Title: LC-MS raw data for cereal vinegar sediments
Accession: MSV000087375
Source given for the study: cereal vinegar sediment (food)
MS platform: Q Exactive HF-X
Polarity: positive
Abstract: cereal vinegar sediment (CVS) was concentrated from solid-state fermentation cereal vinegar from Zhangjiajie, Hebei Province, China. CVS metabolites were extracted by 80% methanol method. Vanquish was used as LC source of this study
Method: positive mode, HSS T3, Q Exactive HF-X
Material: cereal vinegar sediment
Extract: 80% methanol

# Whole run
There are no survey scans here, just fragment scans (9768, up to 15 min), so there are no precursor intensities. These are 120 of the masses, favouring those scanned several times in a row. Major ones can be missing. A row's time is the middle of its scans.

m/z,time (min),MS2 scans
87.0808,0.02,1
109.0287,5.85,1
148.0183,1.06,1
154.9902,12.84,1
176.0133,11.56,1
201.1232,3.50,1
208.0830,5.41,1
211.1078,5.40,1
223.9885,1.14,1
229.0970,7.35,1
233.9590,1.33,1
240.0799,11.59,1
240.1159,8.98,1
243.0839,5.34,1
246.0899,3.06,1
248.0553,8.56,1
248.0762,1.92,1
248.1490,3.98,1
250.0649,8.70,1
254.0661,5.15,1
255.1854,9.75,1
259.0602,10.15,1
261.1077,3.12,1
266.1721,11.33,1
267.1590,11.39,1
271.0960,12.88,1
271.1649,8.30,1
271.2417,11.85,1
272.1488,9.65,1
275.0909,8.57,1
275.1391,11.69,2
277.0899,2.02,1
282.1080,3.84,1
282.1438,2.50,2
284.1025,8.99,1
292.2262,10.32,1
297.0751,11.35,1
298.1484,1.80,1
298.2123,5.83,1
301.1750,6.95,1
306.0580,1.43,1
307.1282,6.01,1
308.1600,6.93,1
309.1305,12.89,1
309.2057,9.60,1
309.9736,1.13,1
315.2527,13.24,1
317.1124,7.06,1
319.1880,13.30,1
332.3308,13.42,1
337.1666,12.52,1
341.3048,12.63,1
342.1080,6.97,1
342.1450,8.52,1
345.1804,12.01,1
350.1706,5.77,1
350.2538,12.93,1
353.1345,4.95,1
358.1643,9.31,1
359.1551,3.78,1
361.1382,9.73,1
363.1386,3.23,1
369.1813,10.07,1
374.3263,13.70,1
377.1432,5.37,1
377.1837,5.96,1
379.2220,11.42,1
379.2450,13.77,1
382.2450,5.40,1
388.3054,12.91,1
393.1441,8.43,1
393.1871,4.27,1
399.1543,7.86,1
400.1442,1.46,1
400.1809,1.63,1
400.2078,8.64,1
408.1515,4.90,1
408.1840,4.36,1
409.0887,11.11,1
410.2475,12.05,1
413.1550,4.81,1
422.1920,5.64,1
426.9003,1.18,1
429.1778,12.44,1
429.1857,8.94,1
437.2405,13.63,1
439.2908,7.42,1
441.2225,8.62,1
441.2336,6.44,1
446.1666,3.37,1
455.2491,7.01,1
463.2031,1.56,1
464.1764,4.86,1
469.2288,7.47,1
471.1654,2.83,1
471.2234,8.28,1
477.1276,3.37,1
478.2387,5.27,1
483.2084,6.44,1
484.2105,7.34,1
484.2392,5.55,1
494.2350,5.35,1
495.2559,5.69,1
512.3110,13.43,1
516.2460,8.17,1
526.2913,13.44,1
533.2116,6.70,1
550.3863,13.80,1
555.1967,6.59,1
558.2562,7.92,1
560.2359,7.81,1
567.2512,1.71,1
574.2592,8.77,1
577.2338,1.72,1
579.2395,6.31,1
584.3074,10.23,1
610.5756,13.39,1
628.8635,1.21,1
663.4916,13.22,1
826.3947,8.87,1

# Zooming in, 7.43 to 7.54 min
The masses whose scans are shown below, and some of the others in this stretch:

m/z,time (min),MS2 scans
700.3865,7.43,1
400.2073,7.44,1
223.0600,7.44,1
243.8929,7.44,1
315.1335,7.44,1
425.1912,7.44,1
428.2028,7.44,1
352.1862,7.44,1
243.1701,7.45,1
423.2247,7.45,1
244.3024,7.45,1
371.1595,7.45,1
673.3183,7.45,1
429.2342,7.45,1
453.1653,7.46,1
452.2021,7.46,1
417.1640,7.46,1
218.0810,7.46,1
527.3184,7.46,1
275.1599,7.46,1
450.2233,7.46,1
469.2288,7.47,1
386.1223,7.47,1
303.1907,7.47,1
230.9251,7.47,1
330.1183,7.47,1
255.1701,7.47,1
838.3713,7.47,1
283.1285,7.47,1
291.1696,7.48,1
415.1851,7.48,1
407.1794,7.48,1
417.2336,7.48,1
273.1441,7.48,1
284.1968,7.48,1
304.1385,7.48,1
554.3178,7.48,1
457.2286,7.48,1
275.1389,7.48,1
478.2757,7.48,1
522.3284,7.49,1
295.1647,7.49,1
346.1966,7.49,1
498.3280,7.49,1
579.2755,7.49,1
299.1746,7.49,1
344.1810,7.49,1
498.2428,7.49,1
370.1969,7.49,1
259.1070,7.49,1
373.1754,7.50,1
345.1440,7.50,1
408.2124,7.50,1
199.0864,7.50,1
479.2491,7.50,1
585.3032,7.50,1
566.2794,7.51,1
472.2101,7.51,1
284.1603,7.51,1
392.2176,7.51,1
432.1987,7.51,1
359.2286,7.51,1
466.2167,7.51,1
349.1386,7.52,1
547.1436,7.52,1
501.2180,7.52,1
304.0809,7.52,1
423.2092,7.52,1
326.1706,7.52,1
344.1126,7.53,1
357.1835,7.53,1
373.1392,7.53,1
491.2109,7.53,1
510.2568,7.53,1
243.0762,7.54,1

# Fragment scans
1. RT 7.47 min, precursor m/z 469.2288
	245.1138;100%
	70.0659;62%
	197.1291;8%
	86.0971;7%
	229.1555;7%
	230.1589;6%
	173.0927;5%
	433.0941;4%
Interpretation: Ion C21H33N4O8+, likely [M+H]+ of C21H32N4O8; structure open. Confidence 0.97. Likely class: Polypeptides.
Annotated peaks:
245.1138 = C10H17N2O5+
229.1555 = C11H21N2O3+
197.1291 = C10H17N2O2+
173.0927 = C7H13N2O3+
86.0971 = C5H12N+
70.0659 = C4H8N+
Chance of each structure for C21H32N4O8 [M+H]+:
CCC(C)C(NC(=O)C1CCC(=O)N1)C(=O)N1CCCC1C(=O)NC(CCC(=O)O)C(=O)O (in silico) (0.14)
not listed (0.86)

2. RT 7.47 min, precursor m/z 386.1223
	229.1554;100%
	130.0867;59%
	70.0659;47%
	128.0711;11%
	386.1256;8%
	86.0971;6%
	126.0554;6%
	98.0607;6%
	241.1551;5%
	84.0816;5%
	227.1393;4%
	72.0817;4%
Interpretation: By mass alone: 130.0867 C6H12NO2+, 128.0711 C6H10NO2+, 126.0554 C6H8NO2+, 98.0607 C5H8NO+, 86.0971 C5H12N+, 70.0659 C4H8N+. Possible markers: 70.0659 (proline immonium). Candidate ion formulas, none certain: C12H24N3O9S+ 0.32.

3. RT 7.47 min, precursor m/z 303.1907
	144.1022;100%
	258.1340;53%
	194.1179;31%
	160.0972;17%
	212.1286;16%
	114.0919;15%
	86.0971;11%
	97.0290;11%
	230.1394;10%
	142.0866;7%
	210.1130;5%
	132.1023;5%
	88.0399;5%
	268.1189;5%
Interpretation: Ion formula probably C14H27N2O5+. Confidence 0.82.
Annotated peaks:
258.1340 = C12H20NO5+ loss of C2H7N
230.1394 = C11H20NO4+ loss of C3H7NO
212.1286 = C11H18NO3+ loss of C3H9NO2
210.1130 = C11H16NO3+
194.1179 = C11H16NO2+
160.0972 = C7H14NO3+
144.1022 = C7H14NO2+
142.0866 = C7H12NO2+
132.1023 = C6H14NO2+
114.0919 = C6H12NO+
97.0290 = C5H5O2+
88.0399 = C3H6NO2+
86.0971 = C5H12N+

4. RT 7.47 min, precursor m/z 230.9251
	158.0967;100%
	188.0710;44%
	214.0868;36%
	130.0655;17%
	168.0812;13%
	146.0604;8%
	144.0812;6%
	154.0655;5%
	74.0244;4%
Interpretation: Unassigned.

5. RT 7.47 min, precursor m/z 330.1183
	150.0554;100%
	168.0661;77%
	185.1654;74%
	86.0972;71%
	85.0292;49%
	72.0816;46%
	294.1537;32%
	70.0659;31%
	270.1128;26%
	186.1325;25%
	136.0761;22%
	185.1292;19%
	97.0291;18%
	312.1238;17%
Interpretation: Likely Lithospermoside, N#CC=C1C=CC(O)C(O)C1OC1OC(CO)C(O)C(O)C1O or a close isomer (C14H19NO8, [M+H]+). Confidence 0.71.
Annotated peaks:
168.0661 = C8H10NO3+
150.0554 = C8H8NO2+
136.0761 = C8H10NO+
97.0291 = C5H5O2+
86.0972 = C5H12N+
85.0292 = C4H5O2+
72.0816 = C4H10N+
70.0659 = C4H8N+
Chance of each structure for C14H19NO8 [M+H]+:
Lithospermoside, N#CC=C1C=CC(O)C(O)C1OC1OC(CO)C(O)C(O)C1O (0.16)
not listed (0.84)

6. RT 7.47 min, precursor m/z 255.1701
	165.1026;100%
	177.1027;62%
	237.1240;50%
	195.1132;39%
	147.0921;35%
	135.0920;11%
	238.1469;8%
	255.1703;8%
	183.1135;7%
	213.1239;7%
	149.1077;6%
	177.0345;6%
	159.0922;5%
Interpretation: Ion formula C13H23N2O3+; adduct and structure open. Confidence 0.96.
Annotated peaks:
255.1703 = C13H23N2O3+ (precursor)
213.1239 = C10H17N2O3+ loss of C3H6
195.1132 = C10H15N2O2+ loss of C3H8O
183.1135 = C9H15N2O2+ loss of C4H8O
177.1027 = C10H13N2O+
165.1026 = C9H13N2O+ loss of C4H10O2
159.0922 = C10H11N2+
149.1077 = C9H13N2+
135.0920 = C8H11N2+

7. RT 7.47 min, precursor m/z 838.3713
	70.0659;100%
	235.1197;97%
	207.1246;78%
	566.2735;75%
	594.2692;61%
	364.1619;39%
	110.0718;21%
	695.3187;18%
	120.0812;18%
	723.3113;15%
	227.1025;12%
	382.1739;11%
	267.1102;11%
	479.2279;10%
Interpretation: By mass alone: 120.0812 C8H10N+, 110.0718 C5H8N3+, 70.0659 C4H8N+. Possible markers: 120.0812 (phenylalanine immonium), 110.0718 (histidine immonium), 70.0659 (proline immonium).

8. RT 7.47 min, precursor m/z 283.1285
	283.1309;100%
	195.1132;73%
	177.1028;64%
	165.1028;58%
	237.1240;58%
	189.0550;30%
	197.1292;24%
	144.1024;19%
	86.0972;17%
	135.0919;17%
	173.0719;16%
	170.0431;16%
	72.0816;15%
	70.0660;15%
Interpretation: Ion formula C13H19N2O5+; adduct and structure open. Confidence 0.99.
Annotated peaks:
283.1309 = C13H19N2O5+ (precursor)
237.1240 = C12H17N2O3+ loss of CH2O2
197.1292 = C10H17N2O2+ loss of C3H2O3
195.1132 = C10H15N2O2+ loss of C3H4O3
189.0550 = C11H9O3+
177.1028 = C10H13N2O+
173.0719 = C10H9N2O+
165.1028 = C9H13N2O+
144.1024 = C7H14NO2+
135.0919 = C8H11N2+
86.0972 = C5H12N+
72.0816 = C4H10N+
70.0660 = C4H8N+

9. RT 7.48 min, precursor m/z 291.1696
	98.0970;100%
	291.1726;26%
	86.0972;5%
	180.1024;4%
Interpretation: Ion formula probably C16H23N2O3+. Confidence 0.54.
Annotated peaks:
291.1726 = C16H23N2O3+ (precursor)
180.1024 = C10H14NO2+
98.0970 = C6H12N+
86.0972 = C5H12N+

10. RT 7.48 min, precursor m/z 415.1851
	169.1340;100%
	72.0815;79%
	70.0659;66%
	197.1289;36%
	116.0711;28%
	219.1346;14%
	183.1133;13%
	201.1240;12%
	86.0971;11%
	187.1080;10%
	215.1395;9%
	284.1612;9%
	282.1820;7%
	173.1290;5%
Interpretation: Ion formula probably C22H27N2O6+. Confidence 0.56.
Annotated peaks:
219.1346 = C9H19N2O4+
215.1395 = C10H19N2O3+
201.1240 = C9H17N2O3+
197.1289 = C10H17N2O2+
187.1080 = C8H15N2O3+
183.1133 = C9H15N2O2+
173.1290 = C8H17N2O2+
169.1340 = C9H17N2O+
116.0711 = C5H10NO2+
86.0971 = C5H12N+
72.0815 = C4H10N+
70.0659 = C4H8N+

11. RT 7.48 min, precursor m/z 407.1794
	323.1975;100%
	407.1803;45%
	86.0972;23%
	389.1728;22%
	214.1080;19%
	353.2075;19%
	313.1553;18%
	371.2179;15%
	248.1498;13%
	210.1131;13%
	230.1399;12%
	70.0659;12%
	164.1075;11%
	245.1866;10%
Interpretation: By mass alone: 164.1075 C10H14NO+, 86.0972 C5H12N+, 70.0659 C4H8N+. Possible markers: 86.0972 (leucine or isoleucine immonium). Candidate ion formulas, none certain: C18H28N2NaO7+ 0.17.

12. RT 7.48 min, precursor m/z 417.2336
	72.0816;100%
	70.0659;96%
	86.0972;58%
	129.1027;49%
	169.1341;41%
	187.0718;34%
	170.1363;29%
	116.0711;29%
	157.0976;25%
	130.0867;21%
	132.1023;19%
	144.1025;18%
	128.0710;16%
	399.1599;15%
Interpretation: By mass alone: 169.1341 C9H17N2O+, 157.0976 C7H13N2O2+, 144.1025 C7H14NO2+, 132.1023 C6H14NO2+, 130.0867 C6H12NO2+, 129.1027 C6H13N2O+, 128.0710 C6H10NO2+, 116.0711 C5H10NO2+, 86.0972 C5H12N+, 72.0816 C4H10N+, 70.0659 C4H8N+. Possible markers: 86.0972 (leucine or isoleucine immonium), 70.0659 (proline immonium). Candidate ion formulas, none certain: C18H33N4O7+ 0.09.

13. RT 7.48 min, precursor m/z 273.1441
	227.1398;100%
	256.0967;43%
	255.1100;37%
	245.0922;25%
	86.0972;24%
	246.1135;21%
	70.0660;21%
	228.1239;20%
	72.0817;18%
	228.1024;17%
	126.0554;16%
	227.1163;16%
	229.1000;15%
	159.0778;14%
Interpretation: Ion C12H21N2O5+, likely [M+H]+ of C12H20N2O5; structure open. Confidence 0.73. Likely class: Carboxylic acids and derivatives.
Annotated peaks:
228.1239 = C11H18NO4+ loss of CH3NO
227.1398 = C11H19N2O3+ loss of CH2O2
227.1163 = C11H17NO4+•
159.0778 = C6H11N2O3+
126.0554 = C6H8NO2+
86.0972 = C5H12N+
72.0817 = C4H10N+
70.0660 = C4H8N+

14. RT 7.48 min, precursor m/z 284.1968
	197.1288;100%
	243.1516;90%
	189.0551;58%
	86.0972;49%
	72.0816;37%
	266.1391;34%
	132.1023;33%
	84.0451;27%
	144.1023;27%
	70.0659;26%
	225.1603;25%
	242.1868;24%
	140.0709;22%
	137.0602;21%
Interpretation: Ion formula C14H26N3O3+; adduct and structure open. Another ion of the same compound would help confirm this. Confidence 0.96.
Annotated peaks:
242.1868 = C12H24N3O2+ loss of C2H2O
225.1603 = C12H21N2O2+ loss of C2H5NO
197.1288 = C10H17N2O2+ loss of C4H9NO
144.1023 = C7H14NO2+
140.0709 = C7H10NO2+
137.0602 = C8H9O2+
132.1023 = C6H14NO2+
86.0972 = C5H12N+
84.0451 = C4H6NO+
72.0816 = C4H10N+
70.0659 = C4H8N+

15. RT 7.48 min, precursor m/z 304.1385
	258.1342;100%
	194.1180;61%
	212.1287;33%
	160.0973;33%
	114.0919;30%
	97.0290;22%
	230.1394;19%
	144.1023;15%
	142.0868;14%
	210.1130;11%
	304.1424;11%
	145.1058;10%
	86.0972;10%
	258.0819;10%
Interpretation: Ion formula C13H22NO7+; adduct and structure open. Confidence 1.00. Likely class: Carboxylic acids and derivatives.
Annotated peaks:
304.1424 = C13H22NO7+ (precursor)
258.1342 = C12H20NO5+ loss of CH2O2
230.1394 = C11H20NO4+ loss of C2H2O3
212.1287 = C11H18NO3+ loss of C2H4O4
210.1130 = C11H16NO3+ loss of C2H6O4
194.1180 = C11H16NO2+
160.0973 = C7H14NO3+
144.1023 = C7H14NO2+
142.0868 = C7H12NO2+
114.0919 = C6H12NO+
97.0290 = C5H5O2+
86.0972 = C5H12N+

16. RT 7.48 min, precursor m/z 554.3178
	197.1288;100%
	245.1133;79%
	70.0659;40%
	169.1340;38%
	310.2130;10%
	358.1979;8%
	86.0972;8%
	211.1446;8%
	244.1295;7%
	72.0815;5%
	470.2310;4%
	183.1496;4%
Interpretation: Ion C26H44N5O8+, likely [M+H]+ of C26H43N5O8; structure open. Confidence 0.99.
Annotated peaks:
358.1979 = C16H28N3O6+
310.2130 = C16H28N3O3+
245.1133 = C10H17N2O5+
244.1295 = C10H18N3O4+
211.1446 = C11H19N2O2+
197.1288 = C10H17N2O2+
183.1496 = C10H19N2O+
169.1340 = C9H17N2O+
86.0972 = C5H12N+
72.0815 = C4H10N+
70.0659 = C4H8N+

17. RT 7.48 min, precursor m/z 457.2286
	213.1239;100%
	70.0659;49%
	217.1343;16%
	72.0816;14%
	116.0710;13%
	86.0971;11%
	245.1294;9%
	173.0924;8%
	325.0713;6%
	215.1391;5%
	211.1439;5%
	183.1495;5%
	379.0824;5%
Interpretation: Ion formula probably C20H33N4O8+. Confidence 0.56.
Annotated peaks:
245.1294 = C14H17N2O2+
217.1343 = C13H17N2O+
215.1391 = C10H19N2O3+
213.1239 = C10H17N2O3+
183.1495 = C10H19N2O+
173.0924 = C7H13N2O3+
116.0710 = C5H10NO2+
86.0971 = C5H12N+
72.0816 = C4H10N+
70.0659 = C4H8N+

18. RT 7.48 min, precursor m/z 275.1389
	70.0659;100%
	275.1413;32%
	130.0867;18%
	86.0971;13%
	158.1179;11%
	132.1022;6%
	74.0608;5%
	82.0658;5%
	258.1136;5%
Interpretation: Ion formula C15H19N2O3+; adduct and structure open. Confidence 1.00.
Annotated peaks:
275.1413 = C15H19N2O3+ (precursor)
258.1136 = C15H16NO3+ loss of NH3
132.1022 = C6H14NO2+
130.0867 = C6H12NO2+
86.0971 = C5H12N+
82.0658 = C5H8N+
74.0608 = C3H8NO+
70.0659 = C4H8N+

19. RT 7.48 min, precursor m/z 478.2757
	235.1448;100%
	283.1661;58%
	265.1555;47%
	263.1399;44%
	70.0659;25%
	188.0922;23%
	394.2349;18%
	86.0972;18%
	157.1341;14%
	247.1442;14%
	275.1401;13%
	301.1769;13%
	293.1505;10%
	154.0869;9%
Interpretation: By mass alone: 157.1341 C8H17N2O+, 154.0869 C8H12NO2+, 86.0972 C5H12N+, 70.0659 C4H8N+. Possible markers: 86.0972 (leucine or isoleucine immonium), 70.0659 (proline immonium).

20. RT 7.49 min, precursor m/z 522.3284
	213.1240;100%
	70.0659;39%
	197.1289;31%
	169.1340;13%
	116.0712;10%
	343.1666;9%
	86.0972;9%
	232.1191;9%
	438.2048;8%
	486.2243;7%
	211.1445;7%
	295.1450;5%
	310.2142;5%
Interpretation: Ion C26H44N5O6+, likely [M+H]+ of C26H43N5O6; structure open. Confidence 0.99.
Annotated peaks:
310.2142 = C16H28N3O3+
232.1191 = C10H18NO5+
213.1240 = C10H17N2O3+
211.1445 = C11H19N2O2+
197.1289 = C10H17N2O2+
169.1340 = C9H17N2O+
116.0712 = C5H10NO2+
86.0972 = C5H12N+
70.0659 = C4H8N+

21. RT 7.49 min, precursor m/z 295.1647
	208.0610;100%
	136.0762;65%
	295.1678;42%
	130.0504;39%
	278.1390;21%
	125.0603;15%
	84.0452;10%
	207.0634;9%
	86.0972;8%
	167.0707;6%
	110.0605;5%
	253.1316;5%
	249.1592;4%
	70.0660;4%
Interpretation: Ion C15H23N2O4+, likely [M+H]+ of C15H22N2O4; structure open. Confidence 0.98.
Annotated peaks:
295.1678 = C15H23N2O4+ (precursor)
278.1390 = C15H20NO4+ loss of NH3
208.0610 = C10H10NO4+ loss of C5H13N
167.0707 = C9H11O3+
136.0762 = C8H10NO+
130.0504 = C5H8NO3+
125.0603 = C7H9O2+
110.0605 = C6H8NO+
86.0972 = C5H12N+
84.0452 = C4H6NO+
70.0660 = C4H8N+

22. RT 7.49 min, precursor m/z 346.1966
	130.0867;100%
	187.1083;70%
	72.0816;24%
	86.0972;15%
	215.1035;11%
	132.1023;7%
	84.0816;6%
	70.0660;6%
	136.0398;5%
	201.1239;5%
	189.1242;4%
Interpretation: Ion C15H28N3O6+, likely [M+H]+ of C15H27N3O6; structure open. Confidence 0.99.
Annotated peaks:
215.1035 = C9H15N2O4+
201.1239 = C9H17N2O3+
189.1242 = C8H17N2O3+
187.1083 = C8H15N2O3+
136.0398 = C7H6NO2+
132.1023 = C6H14NO2+
130.0867 = C6H12NO2+
86.0972 = C5H12N+
84.0816 = C5H10N+
72.0816 = C4H10N+
70.0660 = C4H8N+

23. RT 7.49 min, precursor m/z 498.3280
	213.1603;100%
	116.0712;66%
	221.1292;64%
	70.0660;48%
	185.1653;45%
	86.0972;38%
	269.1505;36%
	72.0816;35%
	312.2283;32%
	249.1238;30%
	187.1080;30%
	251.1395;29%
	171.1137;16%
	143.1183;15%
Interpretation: Ion C24H44N5O6+, likely [M+H]+ of C24H43N5O6; structure open. Confidence 0.95. Likely class: Polypeptides.
Annotated peaks:
269.1505 = C13H21N2O4+
251.1395 = C13H19N2O3+
249.1238 = C13H17N2O3+
221.1292 = C12H17N2O2+
213.1603 = C11H21N2O2+
187.1080 = C8H15N2O3+
185.1653 = C10H21N2O+
171.1137 = C8H15N2O2+
143.1183 = C7H15N2O+
116.0712 = C5H10NO2+
86.0972 = C5H12N+
72.0816 = C4H10N+
70.0660 = C4H8N+

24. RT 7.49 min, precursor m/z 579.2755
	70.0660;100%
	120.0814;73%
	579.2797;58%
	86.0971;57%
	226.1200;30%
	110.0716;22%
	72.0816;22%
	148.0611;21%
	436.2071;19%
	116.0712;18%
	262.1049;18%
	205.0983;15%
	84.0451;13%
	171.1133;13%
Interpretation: Ion formula probably C26H39N6O9+. Another ion of the same compound would help confirm this. Confidence 0.55.
Annotated peaks:
579.2797 = C26H39N6O9+ (precursor)
436.2071 = C16H30N5O9+
262.1049 = C9H16N3O6+
226.1200 = C10H16N3O3+
205.0983 = C11H13N2O2+
171.1133 = C8H15N2O2+
148.0611 = C5H10NO4+
120.0814 = C8H10N+
116.0712 = C5H10NO2+
110.0716 = C5H8N3+
86.0971 = C5H12N+
84.0451 = C4H6NO+
72.0816 = C4H10N+
70.0660 = C4H8N+

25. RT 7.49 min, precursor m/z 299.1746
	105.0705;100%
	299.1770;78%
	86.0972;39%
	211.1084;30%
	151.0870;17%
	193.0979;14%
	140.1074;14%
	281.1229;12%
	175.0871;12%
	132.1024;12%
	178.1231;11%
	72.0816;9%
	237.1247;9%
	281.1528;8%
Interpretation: By mass alone: 151.0870 C8H11N2O+, 140.1074 C8H14NO+, 132.1024 C6H14NO2+, 105.0705 C8H9+, 86.0972 C5H12N+, 72.0816 C4H10N+. Possible markers: 86.0972 (leucine or isoleucine immonium).

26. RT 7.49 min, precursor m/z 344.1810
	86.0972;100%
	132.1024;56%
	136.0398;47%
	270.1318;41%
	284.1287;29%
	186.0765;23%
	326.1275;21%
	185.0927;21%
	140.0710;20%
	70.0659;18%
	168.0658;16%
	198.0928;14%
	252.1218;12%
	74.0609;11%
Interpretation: Ion formula probably C15H26N3O6+. Confidence 0.52.
Annotated peaks:
198.0928 = C13H12NO+
186.0765 = C8H12NO4+
185.0927 = C8H13N2O3+
168.0658 = C8H10NO3+
140.0710 = C7H10NO2+
136.0398 = C7H6NO2+
132.1024 = C6H14NO2+
86.0972 = C5H12N+
74.0609 = C3H8NO+
70.0659 = C4H8N+

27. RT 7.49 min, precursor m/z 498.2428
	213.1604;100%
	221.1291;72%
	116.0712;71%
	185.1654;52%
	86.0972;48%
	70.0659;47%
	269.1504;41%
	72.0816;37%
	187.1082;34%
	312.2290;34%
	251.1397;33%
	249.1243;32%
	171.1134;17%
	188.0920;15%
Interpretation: By mass alone: 171.1134 C8H15N2O2+, 116.0712 C5H10NO2+, 86.0972 C5H12N+, 72.0816 C4H10N+, 70.0659 C4H8N+. Possible markers: 86.0972 (leucine or isoleucine immonium), 70.0659 (proline immonium).

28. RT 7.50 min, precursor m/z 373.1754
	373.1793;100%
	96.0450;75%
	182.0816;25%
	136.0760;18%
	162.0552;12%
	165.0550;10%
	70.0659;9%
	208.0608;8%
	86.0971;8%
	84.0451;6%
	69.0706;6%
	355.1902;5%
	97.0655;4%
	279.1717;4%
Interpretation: Ion C20H25N2O5+; neutral C20H24N2O5, RDBE 10; structure open.
Annotated peaks:
373.1793 = C20H25N2O5+ (precursor)
208.0608 = C10H10NO4+
182.0816 = C9H12NO3+
165.0550 = C9H9O3+
162.0552 = C9H8NO2+
136.0760 = C8H10NO+
97.0655 = C6H9O+
96.0450 = C5H6NO+
86.0971 = C5H12N+
84.0451 = C4H6NO+
70.0659 = C4H8N+
69.0706 = C5H9+

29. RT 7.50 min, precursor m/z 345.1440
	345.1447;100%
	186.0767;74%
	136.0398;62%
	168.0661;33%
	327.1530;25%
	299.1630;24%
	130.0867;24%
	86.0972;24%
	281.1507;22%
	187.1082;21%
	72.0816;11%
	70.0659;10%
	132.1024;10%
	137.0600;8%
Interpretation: Ion formula probably C18H21N2O5+. Confidence 0.59.
Annotated peaks:
345.1447 = C18H21N2O5+ (precursor)
187.1082 = C8H15N2O3+
186.0767 = C8H12NO4+
168.0661 = C8H10NO3+
137.0600 = C8H9O2+
136.0398 = C7H6NO2+
132.1024 = C6H14NO2+
130.0867 = C6H12NO2+
86.0972 = C5H12N+
72.0816 = C4H10N+
70.0659 = C4H8N+

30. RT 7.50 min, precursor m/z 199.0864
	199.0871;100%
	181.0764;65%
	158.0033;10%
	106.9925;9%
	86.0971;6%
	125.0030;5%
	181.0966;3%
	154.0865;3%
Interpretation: Ion C12H11N2O+, likely [M+H]+ of C12H10N2O; structure open. Confidence 0.96.
Annotated peaks:
199.0871 = C12H11N2O+ (precursor)
181.0764 = C12H9N2+ loss of H2O
Chance of each structure for C12H10N2O [M+H]+:
OCc1nccc2c1[nH]c1ccccc12 (0.07)
9H-pyrido[3,4-b]indol-3-ylmethanol, OCc1cc2c(cn1)[nH]c1ccccc12 (0.05)
4-Nitrosodiphenylamine, O=Nc1ccc(Nc2ccccc2)cc1 (0.03)
not listed (0.85)

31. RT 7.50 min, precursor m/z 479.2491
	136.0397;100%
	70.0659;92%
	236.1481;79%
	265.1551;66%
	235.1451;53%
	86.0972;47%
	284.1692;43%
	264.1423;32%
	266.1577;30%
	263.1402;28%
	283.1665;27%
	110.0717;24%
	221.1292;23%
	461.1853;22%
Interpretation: By mass alone: 110.0717 C5H8N3+, 86.0972 C5H12N+, 70.0659 C4H8N+. Possible markers: 110.0717 (histidine immonium), 86.0972 (leucine or isoleucine immonium), 70.0659 (proline immonium).

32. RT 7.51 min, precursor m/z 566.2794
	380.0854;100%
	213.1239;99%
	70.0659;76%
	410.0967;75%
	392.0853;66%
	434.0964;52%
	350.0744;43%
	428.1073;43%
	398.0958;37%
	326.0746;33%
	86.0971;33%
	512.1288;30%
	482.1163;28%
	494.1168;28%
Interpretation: By mass alone: 86.0971 C5H12N+, 70.0659 C4H8N+. Possible markers: 86.0971 (leucine or isoleucine immonium), 70.0659 (proline immonium).

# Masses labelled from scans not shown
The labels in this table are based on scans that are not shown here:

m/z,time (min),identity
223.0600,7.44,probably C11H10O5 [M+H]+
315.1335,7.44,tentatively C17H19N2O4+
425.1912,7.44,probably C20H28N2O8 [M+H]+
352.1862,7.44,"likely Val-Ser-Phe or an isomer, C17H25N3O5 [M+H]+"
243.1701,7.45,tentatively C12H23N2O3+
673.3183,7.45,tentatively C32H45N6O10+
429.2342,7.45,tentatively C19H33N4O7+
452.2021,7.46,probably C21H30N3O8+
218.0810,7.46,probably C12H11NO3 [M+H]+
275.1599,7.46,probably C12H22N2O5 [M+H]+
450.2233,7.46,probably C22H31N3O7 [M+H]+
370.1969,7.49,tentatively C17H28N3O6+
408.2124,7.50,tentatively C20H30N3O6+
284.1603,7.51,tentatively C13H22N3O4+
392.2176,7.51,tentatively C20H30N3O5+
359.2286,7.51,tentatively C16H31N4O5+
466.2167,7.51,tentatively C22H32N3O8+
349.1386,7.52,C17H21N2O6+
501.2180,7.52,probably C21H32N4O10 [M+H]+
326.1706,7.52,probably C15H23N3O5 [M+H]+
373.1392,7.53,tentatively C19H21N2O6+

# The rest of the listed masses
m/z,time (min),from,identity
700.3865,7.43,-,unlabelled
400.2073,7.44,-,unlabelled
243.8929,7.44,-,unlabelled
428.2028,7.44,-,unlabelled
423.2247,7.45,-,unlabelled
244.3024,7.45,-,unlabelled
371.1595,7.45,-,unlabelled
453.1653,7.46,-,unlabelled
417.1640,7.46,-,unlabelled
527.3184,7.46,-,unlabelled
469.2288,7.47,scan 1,probably C21H32N4O8 [M+H]+
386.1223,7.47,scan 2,unlabelled
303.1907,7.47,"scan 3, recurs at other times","tentatively C14H27N2O5+ (perhaps background, or a peak's tail)"
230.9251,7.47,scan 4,unlabelled
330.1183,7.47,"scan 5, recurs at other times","likely Lithospermoside or an isomer, C14H19NO8 [M+H]+ (perhaps background, or a peak's tail)"
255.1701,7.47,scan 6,C13H23N2O3+
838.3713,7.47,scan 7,unlabelled
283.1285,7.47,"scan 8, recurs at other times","C13H19N2O5+ (perhaps background, or a peak's tail)"
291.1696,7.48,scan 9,tentatively C16H23N2O3+
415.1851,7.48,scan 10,tentatively C22H27N2O6+
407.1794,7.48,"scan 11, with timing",probably [M+H-H2O]+ of the molecule that gives 425.1912 (C20H28N2O8)
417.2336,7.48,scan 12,unlabelled
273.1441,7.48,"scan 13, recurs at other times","probably C12H20N2O5 [M+H]+ (perhaps background, or a peak's tail)"
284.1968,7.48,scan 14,probably C14H26N3O3+
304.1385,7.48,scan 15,C13H22NO7+
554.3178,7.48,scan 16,probably C26H43N5O8 [M+H]+
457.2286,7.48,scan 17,tentatively C20H33N4O8+
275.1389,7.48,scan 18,C15H19N2O3+
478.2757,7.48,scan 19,unlabelled
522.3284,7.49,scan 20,probably C26H43N5O6 [M+H]+
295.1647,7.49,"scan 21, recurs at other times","probably C15H22N2O4 [M+H]+ (perhaps background, or a peak's tail)"
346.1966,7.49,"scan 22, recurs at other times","probably C15H27N3O6 [M+H]+ (perhaps background, or a peak's tail)"
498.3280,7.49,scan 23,probably C24H43N5O6 [M+H]+
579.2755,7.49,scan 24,tentatively C26H39N6O9+
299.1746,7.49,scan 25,unlabelled
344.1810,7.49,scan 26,tentatively C15H26N3O6+
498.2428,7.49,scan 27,unlabelled
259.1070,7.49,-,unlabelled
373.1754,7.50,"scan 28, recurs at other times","C20H25N2O5+ (perhaps background, or a peak's tail)"
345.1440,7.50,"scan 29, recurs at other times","tentatively C18H21N2O5+ (perhaps background, or a peak's tail)"
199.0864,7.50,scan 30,probably C12H10N2O [M+H]+
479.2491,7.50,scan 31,unlabelled
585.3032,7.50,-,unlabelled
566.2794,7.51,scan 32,unlabelled
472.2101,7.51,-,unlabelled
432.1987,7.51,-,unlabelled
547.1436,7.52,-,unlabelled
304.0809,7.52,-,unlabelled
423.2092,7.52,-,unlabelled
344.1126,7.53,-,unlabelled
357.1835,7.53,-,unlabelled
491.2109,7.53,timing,probably [M+Na]+ of the molecule that gives 469.2288 (C21H32N4O8)
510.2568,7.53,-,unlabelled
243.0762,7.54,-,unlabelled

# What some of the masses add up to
- At 7.44 min, 2 masses probably come from one molecule, C20H28N2O8: 425.1912 [M+H]+ and 407.1794 [M+H-H2O]+.
- At 7.47 min, 2 masses probably come from one molecule, C21H32N4O8: 469.2288 [M+H]+ and 491.2109 [M+Na]+.